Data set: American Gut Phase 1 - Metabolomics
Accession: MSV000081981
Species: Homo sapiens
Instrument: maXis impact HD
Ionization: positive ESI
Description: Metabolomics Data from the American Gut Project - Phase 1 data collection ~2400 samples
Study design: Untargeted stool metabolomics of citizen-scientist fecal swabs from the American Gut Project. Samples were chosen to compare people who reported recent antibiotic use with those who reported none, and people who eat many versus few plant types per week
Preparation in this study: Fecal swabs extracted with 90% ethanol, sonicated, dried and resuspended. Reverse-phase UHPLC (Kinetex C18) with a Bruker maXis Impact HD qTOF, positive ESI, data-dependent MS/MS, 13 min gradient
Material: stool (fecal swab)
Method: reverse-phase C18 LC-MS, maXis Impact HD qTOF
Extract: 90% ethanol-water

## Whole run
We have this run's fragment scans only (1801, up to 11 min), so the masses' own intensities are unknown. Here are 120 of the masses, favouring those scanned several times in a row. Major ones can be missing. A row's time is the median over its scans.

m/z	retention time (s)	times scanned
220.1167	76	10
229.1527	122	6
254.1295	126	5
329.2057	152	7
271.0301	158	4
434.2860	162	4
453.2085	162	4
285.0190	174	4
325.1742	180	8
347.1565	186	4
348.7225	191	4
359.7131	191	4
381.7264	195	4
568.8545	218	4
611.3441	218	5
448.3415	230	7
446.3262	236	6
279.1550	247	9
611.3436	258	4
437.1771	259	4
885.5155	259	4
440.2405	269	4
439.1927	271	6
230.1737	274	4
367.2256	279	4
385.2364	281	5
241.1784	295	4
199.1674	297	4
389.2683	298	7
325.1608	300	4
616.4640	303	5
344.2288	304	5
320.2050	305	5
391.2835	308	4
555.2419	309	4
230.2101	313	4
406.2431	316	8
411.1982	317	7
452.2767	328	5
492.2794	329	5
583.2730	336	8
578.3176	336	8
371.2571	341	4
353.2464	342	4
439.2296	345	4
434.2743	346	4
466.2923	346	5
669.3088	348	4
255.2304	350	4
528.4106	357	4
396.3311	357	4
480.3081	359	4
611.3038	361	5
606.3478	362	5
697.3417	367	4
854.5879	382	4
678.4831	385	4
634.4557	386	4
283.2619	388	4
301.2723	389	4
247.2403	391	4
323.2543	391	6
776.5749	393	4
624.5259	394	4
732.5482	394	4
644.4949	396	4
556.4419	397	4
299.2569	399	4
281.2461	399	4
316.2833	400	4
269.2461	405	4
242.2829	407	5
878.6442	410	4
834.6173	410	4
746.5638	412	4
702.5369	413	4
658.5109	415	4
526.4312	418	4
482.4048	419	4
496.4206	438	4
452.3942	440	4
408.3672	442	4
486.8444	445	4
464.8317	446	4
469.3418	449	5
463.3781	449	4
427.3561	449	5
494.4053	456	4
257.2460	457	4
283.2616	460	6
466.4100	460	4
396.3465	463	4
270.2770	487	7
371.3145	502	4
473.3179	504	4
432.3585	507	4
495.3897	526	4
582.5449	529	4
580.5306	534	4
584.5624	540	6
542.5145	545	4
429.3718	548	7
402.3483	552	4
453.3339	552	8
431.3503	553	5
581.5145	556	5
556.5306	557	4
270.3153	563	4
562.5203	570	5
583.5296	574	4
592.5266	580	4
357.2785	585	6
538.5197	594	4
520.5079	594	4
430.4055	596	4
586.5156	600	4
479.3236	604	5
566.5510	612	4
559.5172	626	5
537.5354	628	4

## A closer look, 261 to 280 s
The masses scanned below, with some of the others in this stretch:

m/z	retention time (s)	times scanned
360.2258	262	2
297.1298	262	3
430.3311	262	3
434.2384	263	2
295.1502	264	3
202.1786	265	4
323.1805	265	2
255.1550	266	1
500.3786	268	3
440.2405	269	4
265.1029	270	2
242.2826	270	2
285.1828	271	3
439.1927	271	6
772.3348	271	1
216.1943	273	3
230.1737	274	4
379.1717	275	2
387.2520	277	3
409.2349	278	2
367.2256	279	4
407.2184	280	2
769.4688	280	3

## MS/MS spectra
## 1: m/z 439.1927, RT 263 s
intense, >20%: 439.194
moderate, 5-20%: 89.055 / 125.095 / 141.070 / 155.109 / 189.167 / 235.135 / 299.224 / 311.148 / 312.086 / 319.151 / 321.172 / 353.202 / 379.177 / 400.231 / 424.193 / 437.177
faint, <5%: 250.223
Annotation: Tentative composition C20H32NaO9+. A better scan would help confirm this.

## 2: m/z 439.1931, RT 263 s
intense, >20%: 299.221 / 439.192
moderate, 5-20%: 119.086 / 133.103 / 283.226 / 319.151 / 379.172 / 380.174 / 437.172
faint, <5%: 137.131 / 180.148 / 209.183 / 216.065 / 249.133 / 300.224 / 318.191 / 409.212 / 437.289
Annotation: Tentative composition C20H32NaO9+. A better scan would help confirm this.
Peak formulas, by exact mass:
- 119.086 C9H11+
- 137.131 C10H17+
- 249.133 C11H21O6+
- 283.226 C17H31O3+
- 299.221 C17H31O4+
- 439.192 C20H32NaO9+ precursor

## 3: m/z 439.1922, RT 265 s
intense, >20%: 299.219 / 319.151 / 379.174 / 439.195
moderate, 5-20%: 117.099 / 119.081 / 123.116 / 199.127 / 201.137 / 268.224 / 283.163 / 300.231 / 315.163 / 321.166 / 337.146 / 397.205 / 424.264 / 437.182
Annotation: Tentative composition C20H32NaO9+. A better scan would help confirm this.
Peak formulas, by exact mass:
- 123.116 C9H15+
- 199.127 C9H20NaO3+
- 283.163 C17H24NaO2+
- 315.163 C12H27O9+
- 379.174 C20H27O7+
- 439.195 C20H32NaO9+ precursor

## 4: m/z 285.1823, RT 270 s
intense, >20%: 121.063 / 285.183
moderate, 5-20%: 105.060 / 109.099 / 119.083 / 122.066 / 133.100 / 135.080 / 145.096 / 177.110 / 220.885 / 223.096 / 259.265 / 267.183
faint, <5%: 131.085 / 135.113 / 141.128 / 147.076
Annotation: Tentatively Androsta-1,4-Dien-3,17-Dione, CC12C=CC(=O)C=C1CCC1C2CCC2(C)C(=O)CCC12 or a related isomer (C19H24O2, [M+H]+).
Peak formulas, by exact mass:
- 109.099 C8H13+
- 119.083 C9H11+
- 121.063 C8H9O+
- 131.085 C10H11+
- 133.100 C10H13+
- 135.080 C9H11O+
- 141.128 C9H17O+
- 285.183 C19H25O2+ precursor
Candidates, with the chance of each:
- Androsta-1,4-Dien-3,17-Dione, CC12C=CC(=O)C=C1CCC1C2CCC2(C)C(=O)CCC12 as [M+H]+ (22%)
- CC12CCC3C(CCC4=CC(=O)C=CC43C)C1CC(=O)C2 as [M+H]+ (11%)
- CC12C=CC(=O)C=C1CCC1C2CCC2(C)C(O)CCC12O as [M+H-H2O]+ (8%)
- CC12C=CC(=O)C=C1CCC1C3CC=CC3(CO)CCC12 as [M+H]+ (4%)
- none of these (55%)

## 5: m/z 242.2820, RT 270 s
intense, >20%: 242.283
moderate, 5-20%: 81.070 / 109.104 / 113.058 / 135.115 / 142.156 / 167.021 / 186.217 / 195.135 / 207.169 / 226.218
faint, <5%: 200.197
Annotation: Tentative composition C16H36N+.

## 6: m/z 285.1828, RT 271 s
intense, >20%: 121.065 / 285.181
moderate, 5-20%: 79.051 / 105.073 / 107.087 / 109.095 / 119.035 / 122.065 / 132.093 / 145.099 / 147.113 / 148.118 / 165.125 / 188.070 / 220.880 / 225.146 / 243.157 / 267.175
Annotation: C19H25O2+; most likely C19H24O2 as [M+H]+. No structure assigned.
Peak formulas, by exact mass:
- 121.065 C8H9O+
- 145.099 C11H13+
- 165.125 C11H17O+
- 267.175 C19H23O+ (H2O lost)
- 285.181 C19H25O2+ precursor
Candidates for C19H24O2 [M+H]+, with the chance of each:
- Androsta-1,4-Dien-3,17-Dione, CC12C=CC(=O)C=C1CCC1C2CCC2(C)C(=O)CCC12 (35%)
- CC12CCC3C(CCC4=CC(=O)C=CC43C)C1CC(=O)C2 (5%)
- none of these (60%)

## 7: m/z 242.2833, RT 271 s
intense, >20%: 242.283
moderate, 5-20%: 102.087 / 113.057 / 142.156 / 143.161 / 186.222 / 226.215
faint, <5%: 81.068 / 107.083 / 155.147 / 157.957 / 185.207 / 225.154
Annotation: Likely Tetrabutylammonium, CCCC[N+](CCCC)(CCCC)CCCC (C16H36N, [M]+).

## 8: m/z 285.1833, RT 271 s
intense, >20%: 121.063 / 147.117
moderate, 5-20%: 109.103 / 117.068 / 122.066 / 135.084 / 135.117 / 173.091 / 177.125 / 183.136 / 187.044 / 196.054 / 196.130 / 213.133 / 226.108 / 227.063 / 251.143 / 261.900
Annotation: Tentative formulas, best first: C19H25O2+, score 0.81. The first would be C19H24O2 as [M+H]+. Under C19H25O2+: peaks explained: 251.143 C18H19O+, 183.136 C11H19O2+, 177.125 C12H17O+, 147.117 C11H15+, 121.063 C8H9O+, 117.068 C9H9+.

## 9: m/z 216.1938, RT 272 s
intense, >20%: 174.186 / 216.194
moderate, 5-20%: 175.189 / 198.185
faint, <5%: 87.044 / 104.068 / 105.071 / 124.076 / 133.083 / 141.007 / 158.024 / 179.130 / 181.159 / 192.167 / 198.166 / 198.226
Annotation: Ion formula C12H26NO2+; adduct and structure open. A better scan would help confirm this.

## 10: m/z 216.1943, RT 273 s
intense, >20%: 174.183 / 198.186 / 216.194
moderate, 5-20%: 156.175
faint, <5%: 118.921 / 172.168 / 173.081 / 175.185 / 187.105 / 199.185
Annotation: C12H26NO2+; most likely C12H25NO2 as [M+H]+. No structure assigned. A better scan would help confirm this.
Peak formulas, by exact mass:
- 156.175 C10H22N+ (C2H4O2 lost)
- 172.168 C10H22NO+ (C2H4O lost)
- 174.183 C10H24NO+ (C2H2O lost)
- 216.194 C12H26NO2+ precursor
Candidates for C12H25NO2 [M+H]+, with the chance of each:
- CC(=O)NCCCCCCCCCCO (in silico) (9%)
- CCCCCCCCN(CCO)C(C)=O (in silico) (5%)
- none of these (86%)

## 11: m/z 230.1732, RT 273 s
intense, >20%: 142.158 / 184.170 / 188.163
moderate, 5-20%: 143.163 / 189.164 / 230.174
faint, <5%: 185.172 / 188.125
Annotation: Likely 2-acetamidodecanoic acid, CCCCCCCCC(NC(C)=O)C(=O)O (C12H23NO3, [M+H]+). Likely class: Carboxylic acids and derivatives.
Peak formulas, by exact mass:
- 142.158 C9H20N+ (C3H4O3 lost)
- 184.170 C11H22NO+ (CH2O2 lost)
- 188.125 C9H18NO3+ (C3H6 lost)
- 188.163 C10H22NO2+ (C2H2O lost)
- 230.174 C12H24NO3+ precursor
Candidates for C12H23NO3 [M+H]+, with the chance of each:
- 2-acetamidodecanoic acid, CCCCCCCCC(NC(C)=O)C(=O)O (73%)
- none of these (27%)

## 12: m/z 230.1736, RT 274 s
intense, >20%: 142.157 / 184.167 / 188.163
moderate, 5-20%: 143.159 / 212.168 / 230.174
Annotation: Likely 2-acetamidodecanoic acid, CCCCCCCCC(NC(C)=O)C(=O)O (C12H23NO3, [M+H]+). Likely class: Carboxylic acids and derivatives.
Peak formulas, by exact mass:
- 142.157 C9H20N+ (C3H4O3 lost)
- 184.167 C11H22NO+ (CH2O2 lost)
- 188.163 C10H22NO2+ (C2H2O lost)
- 230.174 C12H24NO3+ precursor
Candidates for C12H23NO3 [M+H]+, with the chance of each:
- 2-acetamidodecanoic acid, CCCCCCCCC(NC(C)=O)C(=O)O (73%)
- none of these (27%)

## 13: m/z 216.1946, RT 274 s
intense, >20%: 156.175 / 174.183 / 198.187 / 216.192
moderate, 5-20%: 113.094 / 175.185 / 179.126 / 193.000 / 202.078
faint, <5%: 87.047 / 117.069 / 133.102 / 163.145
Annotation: C12H26NO2+; most likely C12H25NO2 as [M+H]+. No structure assigned. A better scan would help confirm this.
Peak formulas, by exact mass:
- 113.094 C7H13O+
- 163.145 C12H19+ (2 H2O + NH3 lost)
- 174.183 C10H24NO+ (C2H2O lost)
- 216.192 C12H26NO2+ precursor
Candidates for C12H25NO2 [M+H]+, with the chance of each:
- CC(=O)NCCCCCCCCCCO (in silico) (13%)
- CCCCCCCCN(CCO)C(C)=O (in silico) (4%)
- none of these (83%)

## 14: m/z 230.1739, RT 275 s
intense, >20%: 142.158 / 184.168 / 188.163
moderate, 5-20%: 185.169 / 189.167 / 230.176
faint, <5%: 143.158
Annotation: Likely 2-acetamidodecanoic acid, CCCCCCCCC(NC(C)=O)C(=O)O (C12H23NO3, [M+H]+). Likely class: Carboxylic acids and derivatives.
Peak formulas, by exact mass:
- 142.158 C9H20N+ (C3H4O3 lost)
- 184.168 C11H22NO+ (CH2O2 lost)
- 188.163 C10H22NO2+ (C2H2O lost)
Candidates for C12H23NO3 [M+H]+, with the chance of each:
- 2-acetamidodecanoic acid, CCCCCCCCC(NC(C)=O)C(=O)O (72%)
- none of these (28%)

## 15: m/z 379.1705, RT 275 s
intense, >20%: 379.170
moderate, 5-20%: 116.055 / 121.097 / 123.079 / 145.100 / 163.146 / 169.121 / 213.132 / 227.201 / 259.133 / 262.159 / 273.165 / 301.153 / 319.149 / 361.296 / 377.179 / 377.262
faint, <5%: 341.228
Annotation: C18H28NaO7+; most likely C18H28O7 as [M+Na]+. No structure assigned. Likely class: Carboxylic acids and derivatives. A better scan would help confirm this.
Peak formulas, by exact mass:
- 123.079 C8H11O+
- 145.100 C11H13+
- 169.121 C10H17O2+
- 227.201 C14H27O2+
- 259.133 C16H19O3+
- 319.149 C16H24NaO5+ (C2H4O2 lost)
- 379.170 C18H28NaO7+ precursor

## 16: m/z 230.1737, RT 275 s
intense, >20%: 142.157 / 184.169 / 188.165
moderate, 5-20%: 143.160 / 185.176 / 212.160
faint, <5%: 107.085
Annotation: Likely 2-acetamidodecanoic acid, CCCCCCCCC(NC(C)=O)C(=O)O (C12H23NO3, [M+H]+). Likely class: Carboxylic acids and derivatives.
Peak formulas, by exact mass:
- 107.085 C8H11+
- 142.157 C9H20N+ (C3H4O3 lost)
- 184.169 C11H22NO+ (CH2O2 lost)
- 212.160 C12H22NO2+ (H2O lost)
Candidates for C12H23NO3 [M+H]+, with the chance of each:
- 2-acetamidodecanoic acid, CCCCCCCCC(NC(C)=O)C(=O)O (72%)
- none of these (28%)

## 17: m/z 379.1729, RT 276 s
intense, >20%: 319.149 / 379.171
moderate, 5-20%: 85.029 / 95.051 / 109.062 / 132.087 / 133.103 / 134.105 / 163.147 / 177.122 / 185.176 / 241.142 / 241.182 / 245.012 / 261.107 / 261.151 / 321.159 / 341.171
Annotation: Ion formula C18H28NaO7+; adduct and structure open. A better scan would help confirm this.

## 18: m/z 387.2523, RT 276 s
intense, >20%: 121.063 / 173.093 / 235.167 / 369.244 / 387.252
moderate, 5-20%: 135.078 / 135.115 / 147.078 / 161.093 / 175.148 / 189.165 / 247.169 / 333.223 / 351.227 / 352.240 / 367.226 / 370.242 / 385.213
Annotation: C24H35O4+; most likely C24H34O4 as [M+H]+. No structure assigned. Likely class: Steroids and steroid derivatives.
Peak formulas, by exact mass:
- 121.063 C8H9O+
- 135.078 C9H11O+
- 135.115 C10H15+
- 147.078 C10H11O+
- 161.093 C11H13O+
- 173.093 C12H13O+
- 175.148 C13H19+
- 235.167 C15H23O2+
- 247.169 C16H23O2+
- 351.227 C24H31O2+ (2 H2O lost)
- 387.252 C24H35O4+ precursor
Candidates for C24H34O4 [M+H]+, with the chance of each:
- CC12C=CC(=O)C=C1CCC1C2CCC2(C)C(C(CO)CCC(=O)O)CCC12 (9%)
- 12alpha-Hydroxy-3-oxochola-1,4-dien-24-oic Acid, CC(CCC(=O)O)C1CCC2C3CCC4=CC(=O)C=CC4(C)C3CC(O)C12C (4%)
- none of these (87%)

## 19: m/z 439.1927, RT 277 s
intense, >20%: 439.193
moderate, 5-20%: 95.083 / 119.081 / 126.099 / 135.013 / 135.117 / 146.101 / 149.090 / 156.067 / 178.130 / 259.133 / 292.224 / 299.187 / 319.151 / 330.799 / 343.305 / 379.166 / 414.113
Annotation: Tentative composition C20H32NaO9+. A better scan would help confirm this.

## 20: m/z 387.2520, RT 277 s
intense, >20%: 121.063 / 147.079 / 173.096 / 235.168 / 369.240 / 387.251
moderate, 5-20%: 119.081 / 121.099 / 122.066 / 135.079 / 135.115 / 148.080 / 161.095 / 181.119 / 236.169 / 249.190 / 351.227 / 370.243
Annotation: Ion formula C24H35O4+; adduct and structure open. Likely class: Steroids and steroid derivatives.
Peak formulas, by exact mass:
- 121.063 C8H9O+
- 121.099 C9H13+
- 135.079 C9H11O+
- 135.115 C10H15+
- 147.079 C10H11O+
- 161.095 C11H13O+
- 173.096 C12H13O+
- 181.119 C11H17O2+
- 235.168 C15H23O2+
- 351.227 C24H31O2+ (2 H2O lost)
- 369.240 C24H33O3+ (H2O lost)
- 387.251 C24H35O4+ precursor

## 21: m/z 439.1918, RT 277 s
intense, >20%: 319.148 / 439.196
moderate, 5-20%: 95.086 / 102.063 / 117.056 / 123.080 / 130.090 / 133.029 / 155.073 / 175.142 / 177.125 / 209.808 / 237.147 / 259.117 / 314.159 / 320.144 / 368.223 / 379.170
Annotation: Neutral losses: C2H4O2 to 379.170. Fragments with one fitting formula: 95.086 C7H11+.

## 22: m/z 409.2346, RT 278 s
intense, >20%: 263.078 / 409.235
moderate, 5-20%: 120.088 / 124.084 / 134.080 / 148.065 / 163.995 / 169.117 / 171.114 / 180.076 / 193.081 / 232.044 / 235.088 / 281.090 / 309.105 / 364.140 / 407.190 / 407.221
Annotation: Appears at about the same time as scan 18, and the two masses fit one molecule, C24H34O4, as [M+H]+ there and [M+Na]+ here. That would make the ion C24H34NaO4+.

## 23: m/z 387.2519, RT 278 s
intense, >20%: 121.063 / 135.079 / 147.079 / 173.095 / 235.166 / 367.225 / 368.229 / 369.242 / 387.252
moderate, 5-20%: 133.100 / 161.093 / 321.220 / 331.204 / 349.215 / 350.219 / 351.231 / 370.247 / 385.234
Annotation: C24H35O4+; most likely C24H34O4 as [M+H]+. No structure assigned. Likely class: Steroids and steroid derivatives.
Peak formulas, by exact mass:
- 121.063 C8H9O+
- 133.100 C10H13+
- 135.079 C9H11O+
- 147.079 C10H11O+
- 161.093 C11H13O+
- 173.095 C12H13O+
- 235.166 C15H23O2+
- 321.220 C23H29O+
- 351.231 C24H31O2+ (2 H2O lost)
- 369.242 C24H33O3+ (H2O lost)
- 387.252 C24H35O4+ precursor

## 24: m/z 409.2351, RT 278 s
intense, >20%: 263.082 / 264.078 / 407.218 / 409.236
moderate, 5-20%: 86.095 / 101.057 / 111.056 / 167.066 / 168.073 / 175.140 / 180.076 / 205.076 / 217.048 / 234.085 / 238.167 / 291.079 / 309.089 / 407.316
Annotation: Comes out with scan 18, and together they fit one molecule, C24H34O4, as [M+H]+ there and [M+Na]+ here. The ion is then C24H34NaO4+.

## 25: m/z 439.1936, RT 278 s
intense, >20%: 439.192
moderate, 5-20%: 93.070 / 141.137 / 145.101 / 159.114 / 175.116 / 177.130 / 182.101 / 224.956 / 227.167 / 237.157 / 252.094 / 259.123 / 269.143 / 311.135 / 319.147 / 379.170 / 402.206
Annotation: Tentative composition C20H32NaO9+. A better scan would help confirm this.

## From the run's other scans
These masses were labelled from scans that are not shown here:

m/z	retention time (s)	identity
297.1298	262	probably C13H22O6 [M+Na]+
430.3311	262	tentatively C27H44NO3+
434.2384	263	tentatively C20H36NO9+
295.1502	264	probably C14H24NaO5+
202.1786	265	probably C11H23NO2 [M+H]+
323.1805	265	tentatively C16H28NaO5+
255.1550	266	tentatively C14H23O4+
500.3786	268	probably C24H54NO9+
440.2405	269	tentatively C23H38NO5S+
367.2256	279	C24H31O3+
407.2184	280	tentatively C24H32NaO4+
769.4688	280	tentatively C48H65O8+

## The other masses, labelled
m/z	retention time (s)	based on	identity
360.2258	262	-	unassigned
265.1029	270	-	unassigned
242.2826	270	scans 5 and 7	likely Tetrabutylammonium, C16H36N [M]+, usually a lab contaminant
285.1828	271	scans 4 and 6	tentatively Androsta-1,4-Dien-3,17-Dione or an isomer, C19H24O2 [M+H]+
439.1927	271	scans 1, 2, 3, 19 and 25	tentatively C20H32NaO9+
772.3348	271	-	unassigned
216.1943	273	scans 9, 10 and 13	probably C12H25NO2 [M+H]+
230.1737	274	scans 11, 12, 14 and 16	likely 2-acetamidodecanoic acid, C12H23NO3 [M+H]+
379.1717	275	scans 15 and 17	probably C18H28O7 [M+Na]+
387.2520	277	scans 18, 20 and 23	probably C24H34O4 [M+H]+
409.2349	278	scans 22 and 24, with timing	probably [M+Na]+ of the molecule that gives 387.2520 (C24H34O4)

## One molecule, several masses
- At 277 s, 2 masses probably come from one molecule, C24H34O4: 387.2520 [M+H]+ and 409.2349 [M+Na]+.